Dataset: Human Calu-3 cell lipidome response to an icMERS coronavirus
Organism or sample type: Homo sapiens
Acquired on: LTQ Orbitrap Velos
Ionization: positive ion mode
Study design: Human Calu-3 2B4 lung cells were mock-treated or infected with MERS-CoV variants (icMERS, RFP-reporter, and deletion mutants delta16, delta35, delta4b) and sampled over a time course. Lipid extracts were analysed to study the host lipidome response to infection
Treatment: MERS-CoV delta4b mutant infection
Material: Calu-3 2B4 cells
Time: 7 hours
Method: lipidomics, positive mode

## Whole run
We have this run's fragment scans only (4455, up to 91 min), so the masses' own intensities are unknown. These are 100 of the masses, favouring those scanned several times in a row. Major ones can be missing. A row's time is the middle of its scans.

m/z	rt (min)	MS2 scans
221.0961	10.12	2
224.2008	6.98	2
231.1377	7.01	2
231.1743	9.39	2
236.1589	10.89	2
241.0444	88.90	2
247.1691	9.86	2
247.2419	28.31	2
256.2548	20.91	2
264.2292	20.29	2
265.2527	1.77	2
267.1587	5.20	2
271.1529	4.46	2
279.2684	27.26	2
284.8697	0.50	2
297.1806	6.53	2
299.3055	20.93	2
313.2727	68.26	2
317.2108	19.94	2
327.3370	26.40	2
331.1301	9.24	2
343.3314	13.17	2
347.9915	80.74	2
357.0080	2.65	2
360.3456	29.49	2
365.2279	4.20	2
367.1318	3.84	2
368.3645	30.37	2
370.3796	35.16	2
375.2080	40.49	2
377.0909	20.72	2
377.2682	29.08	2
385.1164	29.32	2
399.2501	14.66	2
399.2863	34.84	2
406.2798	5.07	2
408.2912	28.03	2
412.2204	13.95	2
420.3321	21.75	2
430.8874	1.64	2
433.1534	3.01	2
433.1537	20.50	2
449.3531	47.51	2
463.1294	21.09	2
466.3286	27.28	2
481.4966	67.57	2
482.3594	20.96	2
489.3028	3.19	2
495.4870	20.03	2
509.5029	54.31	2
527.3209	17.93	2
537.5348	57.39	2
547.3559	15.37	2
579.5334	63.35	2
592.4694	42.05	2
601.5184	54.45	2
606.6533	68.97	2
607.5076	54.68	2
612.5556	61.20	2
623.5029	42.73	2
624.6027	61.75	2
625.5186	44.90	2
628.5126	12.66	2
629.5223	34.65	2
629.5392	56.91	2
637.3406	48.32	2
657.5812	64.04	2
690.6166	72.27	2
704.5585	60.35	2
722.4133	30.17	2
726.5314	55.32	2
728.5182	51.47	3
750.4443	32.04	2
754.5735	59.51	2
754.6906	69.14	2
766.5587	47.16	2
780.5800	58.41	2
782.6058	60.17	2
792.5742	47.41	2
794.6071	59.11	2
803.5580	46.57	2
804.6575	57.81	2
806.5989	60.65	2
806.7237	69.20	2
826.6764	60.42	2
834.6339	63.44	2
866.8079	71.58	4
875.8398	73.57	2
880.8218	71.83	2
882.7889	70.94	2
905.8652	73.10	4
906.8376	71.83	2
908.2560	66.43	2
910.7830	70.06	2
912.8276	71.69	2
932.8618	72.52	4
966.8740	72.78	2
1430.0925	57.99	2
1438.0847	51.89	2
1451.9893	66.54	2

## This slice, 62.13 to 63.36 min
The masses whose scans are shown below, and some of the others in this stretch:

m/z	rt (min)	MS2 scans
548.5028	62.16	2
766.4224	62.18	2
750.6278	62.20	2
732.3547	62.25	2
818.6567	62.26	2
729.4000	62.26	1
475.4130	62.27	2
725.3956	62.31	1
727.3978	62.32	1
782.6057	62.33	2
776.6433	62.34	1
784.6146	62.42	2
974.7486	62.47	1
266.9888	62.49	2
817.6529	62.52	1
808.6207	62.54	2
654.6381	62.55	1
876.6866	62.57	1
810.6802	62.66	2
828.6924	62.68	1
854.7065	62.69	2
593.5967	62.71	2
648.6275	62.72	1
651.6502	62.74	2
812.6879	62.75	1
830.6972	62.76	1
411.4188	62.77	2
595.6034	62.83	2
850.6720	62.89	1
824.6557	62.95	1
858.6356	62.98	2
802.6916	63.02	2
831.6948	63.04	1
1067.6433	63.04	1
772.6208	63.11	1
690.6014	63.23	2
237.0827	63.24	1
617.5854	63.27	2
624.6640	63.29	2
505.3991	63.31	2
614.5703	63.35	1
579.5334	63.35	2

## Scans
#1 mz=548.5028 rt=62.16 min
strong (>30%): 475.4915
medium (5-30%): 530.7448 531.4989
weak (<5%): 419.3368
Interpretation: Composition C35H66NO3+; not identified further. This scan alone may not settle the call.

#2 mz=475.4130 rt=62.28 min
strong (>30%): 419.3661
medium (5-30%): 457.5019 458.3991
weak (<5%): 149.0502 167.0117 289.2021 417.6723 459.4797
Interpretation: Best ion formula, uncertain: C31H55O3+. This scan alone may not settle the call.

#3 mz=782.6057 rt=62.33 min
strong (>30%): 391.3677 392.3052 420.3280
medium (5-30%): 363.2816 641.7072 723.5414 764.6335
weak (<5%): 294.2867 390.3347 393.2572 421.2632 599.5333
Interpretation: Composition C45H85NO7P+; not identified further. This scan alone may not settle the call.

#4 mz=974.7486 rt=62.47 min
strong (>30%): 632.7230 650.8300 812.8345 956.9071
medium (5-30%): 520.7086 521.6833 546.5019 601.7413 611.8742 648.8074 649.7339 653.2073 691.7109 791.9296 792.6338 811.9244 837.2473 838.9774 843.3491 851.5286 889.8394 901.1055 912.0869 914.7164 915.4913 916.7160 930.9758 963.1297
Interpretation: Best ion formula, uncertain: C54H104NO13+. This scan alone may not settle the call. Some main peaks are unassigned, so the spectrum may be mixed.

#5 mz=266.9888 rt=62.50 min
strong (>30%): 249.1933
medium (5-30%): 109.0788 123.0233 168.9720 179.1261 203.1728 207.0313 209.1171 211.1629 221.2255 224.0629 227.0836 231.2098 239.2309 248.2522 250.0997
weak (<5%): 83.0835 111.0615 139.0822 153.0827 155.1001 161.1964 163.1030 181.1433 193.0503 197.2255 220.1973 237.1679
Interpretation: Reads as inorganic or metal-containing ion. This scan alone may not settle the call. Estimated probability 0.78.

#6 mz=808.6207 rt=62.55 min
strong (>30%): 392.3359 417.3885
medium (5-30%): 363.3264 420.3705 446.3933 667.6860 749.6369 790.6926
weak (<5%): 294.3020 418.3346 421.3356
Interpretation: Composition C47H87NO7P+; not identified further. This scan alone may not settle the call.

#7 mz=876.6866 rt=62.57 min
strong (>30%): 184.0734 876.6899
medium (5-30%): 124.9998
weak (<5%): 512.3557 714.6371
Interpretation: Lipid: PC O-44:6 (C52H94NO7P, [M+H]+).
Fragment ions:
124.9998 C2H6O4P+
184.0734 C5H15NO4P+
876.6899 C52H95NO7P+ precursor

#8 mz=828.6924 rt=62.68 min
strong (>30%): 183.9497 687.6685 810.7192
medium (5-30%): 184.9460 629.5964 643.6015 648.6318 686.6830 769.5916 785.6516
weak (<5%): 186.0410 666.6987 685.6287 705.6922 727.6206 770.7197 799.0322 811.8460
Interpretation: Best ion formula, uncertain: C48H94NO9+. This scan alone may not settle the call. Some main peaks are unassigned, so the spectrum may be mixed.

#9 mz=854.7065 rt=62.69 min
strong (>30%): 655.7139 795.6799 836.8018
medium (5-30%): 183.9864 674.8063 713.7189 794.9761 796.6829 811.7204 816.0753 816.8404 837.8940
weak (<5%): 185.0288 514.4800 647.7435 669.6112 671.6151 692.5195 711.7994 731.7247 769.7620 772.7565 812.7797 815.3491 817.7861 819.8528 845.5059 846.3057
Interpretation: Best ion formula, uncertain: C50H96NO9+. This ion alone may not settle the call.

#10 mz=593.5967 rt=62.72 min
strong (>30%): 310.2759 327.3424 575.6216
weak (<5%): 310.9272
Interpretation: C38H77N2O2+; most likely C38H76N2O2 as [M+H]+. No structure assigned. Some main peaks are unassigned, so the spectrum may be mixed.

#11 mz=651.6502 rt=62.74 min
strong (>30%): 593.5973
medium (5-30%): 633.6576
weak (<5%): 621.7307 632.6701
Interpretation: Reads as inorganic or metal-containing ion. Estimated probability 0.80.

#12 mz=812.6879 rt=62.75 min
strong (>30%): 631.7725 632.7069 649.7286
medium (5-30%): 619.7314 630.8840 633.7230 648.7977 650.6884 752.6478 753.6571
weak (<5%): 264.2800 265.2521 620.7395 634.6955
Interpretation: Best ion formula, uncertain: C48H92NO8+. What was isolated is the M+2 isotope of that ion.

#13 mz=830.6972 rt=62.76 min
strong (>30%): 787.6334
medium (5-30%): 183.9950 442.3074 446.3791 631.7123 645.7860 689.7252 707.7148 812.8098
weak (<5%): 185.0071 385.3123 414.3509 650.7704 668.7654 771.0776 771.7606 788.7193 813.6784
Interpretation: Best ion formula, uncertain: C48H97NO7P+. This scan alone may not settle the call. Some main peaks are unassigned, so the spectrum may be mixed.

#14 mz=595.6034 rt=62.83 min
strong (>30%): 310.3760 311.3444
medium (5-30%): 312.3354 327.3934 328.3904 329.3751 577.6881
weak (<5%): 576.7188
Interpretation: Best ion formula, uncertain: C38H77N2O2+. What was isolated is the M+2 isotope of that ion.

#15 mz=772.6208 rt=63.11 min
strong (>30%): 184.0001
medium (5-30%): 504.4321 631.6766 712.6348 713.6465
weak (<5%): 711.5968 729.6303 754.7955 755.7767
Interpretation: Best ion formula, uncertain: C44H87NO7P+. Estimated probability 0.68.
Fragment ions:
184.0001 C3H7NO6P+

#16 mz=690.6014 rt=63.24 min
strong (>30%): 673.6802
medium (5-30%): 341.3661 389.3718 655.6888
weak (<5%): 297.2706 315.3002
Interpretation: Composition C43H80NO5+; not identified further. This scan alone may not settle the call. Some main peaks are unassigned, so the spectrum may be mixed.

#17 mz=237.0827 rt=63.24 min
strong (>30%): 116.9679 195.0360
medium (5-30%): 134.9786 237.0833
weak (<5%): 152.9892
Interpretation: Reads as inorganic or metal-containing ion. Estimated probability 0.93.

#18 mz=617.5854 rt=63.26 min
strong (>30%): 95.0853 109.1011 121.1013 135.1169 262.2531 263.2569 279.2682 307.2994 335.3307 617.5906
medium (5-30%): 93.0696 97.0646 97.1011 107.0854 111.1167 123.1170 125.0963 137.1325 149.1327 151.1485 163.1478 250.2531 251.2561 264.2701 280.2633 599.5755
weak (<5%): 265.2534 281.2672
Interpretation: Neutral losses: H2O to 599.5755. Fragments with one fitting formula: 163.1478 C12H19+, 151.1485 C11H19+, 149.1327 C11H17+, 137.1325 C10H17+, 135.1169 C10H15+, 125.0963 C8H13O+, 123.1170 C9H15+, 121.1013 C9H13+, 111.1167 C8H15+, 109.1011 C8H13+, 107.0854 C8H11+, 97.1011 C7H13+, 97.0646 C6H9O+, 95.0853 C7H11+, 93.0696 C7H9+. No formula scored well. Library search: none.

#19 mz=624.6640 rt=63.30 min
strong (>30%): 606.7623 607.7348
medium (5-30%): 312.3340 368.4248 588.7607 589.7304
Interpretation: Reads as inorganic or metal-containing ion. Estimated probability 0.80.

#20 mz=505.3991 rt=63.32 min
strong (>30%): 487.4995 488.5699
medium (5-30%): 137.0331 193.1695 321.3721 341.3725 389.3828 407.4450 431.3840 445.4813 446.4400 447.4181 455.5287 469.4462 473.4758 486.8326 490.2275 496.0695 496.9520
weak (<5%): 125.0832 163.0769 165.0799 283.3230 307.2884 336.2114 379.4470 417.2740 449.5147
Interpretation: Best ion formula, uncertain: C30H53N2O4+. This scan alone may not settle the call.

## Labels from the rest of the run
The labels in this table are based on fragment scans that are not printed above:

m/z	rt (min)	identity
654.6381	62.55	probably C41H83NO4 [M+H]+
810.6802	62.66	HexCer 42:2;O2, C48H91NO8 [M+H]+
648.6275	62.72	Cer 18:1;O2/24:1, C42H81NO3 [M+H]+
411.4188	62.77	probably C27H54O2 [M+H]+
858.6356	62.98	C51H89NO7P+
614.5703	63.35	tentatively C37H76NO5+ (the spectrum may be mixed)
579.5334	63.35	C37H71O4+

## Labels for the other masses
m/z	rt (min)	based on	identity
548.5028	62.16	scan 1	probably C35H66NO3+
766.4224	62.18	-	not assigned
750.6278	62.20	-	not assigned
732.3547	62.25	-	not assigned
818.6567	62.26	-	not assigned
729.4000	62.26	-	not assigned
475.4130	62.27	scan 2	tentatively C31H55O3+
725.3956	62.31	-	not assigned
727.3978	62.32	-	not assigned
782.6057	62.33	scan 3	probably C45H85NO7P+
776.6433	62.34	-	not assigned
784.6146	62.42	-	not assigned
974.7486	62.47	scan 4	tentatively C54H104NO13+ (the spectrum may be mixed)
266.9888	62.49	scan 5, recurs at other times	probably an inorganic or metal-containing ion (perhaps background, or a peak's tail)
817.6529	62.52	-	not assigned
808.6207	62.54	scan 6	probably C47H87NO7P+
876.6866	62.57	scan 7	PC O-44:6, C52H94NO7P [M+H]+
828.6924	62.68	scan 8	tentatively C48H94NO9+ (the spectrum may be mixed)
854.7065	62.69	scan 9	tentatively C50H96NO9+
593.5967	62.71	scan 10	probably C38H76N2O2 [M+H]+ (the spectrum may be mixed)
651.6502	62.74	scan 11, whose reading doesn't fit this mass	not assigned
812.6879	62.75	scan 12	perhaps an isotope peak of C48H92NO8+
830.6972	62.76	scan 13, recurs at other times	tentatively C48H97NO7P+ (the spectrum may be mixed) (perhaps background, or a peak's tail)
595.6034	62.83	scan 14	perhaps an isotope peak of C38H77N2O2+
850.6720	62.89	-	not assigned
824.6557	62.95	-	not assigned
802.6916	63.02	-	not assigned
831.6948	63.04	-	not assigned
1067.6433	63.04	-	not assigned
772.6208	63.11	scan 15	tentatively C44H87NO7P+
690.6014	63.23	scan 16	probably C43H80NO5+ (the spectrum may be mixed)
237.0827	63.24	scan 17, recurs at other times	probably an inorganic or metal-containing ion (perhaps background, or a peak's tail)
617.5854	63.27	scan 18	not assigned
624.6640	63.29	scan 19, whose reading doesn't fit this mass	not assigned
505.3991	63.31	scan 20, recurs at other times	tentatively C30H53N2O4+ (perhaps background, or a peak's tail)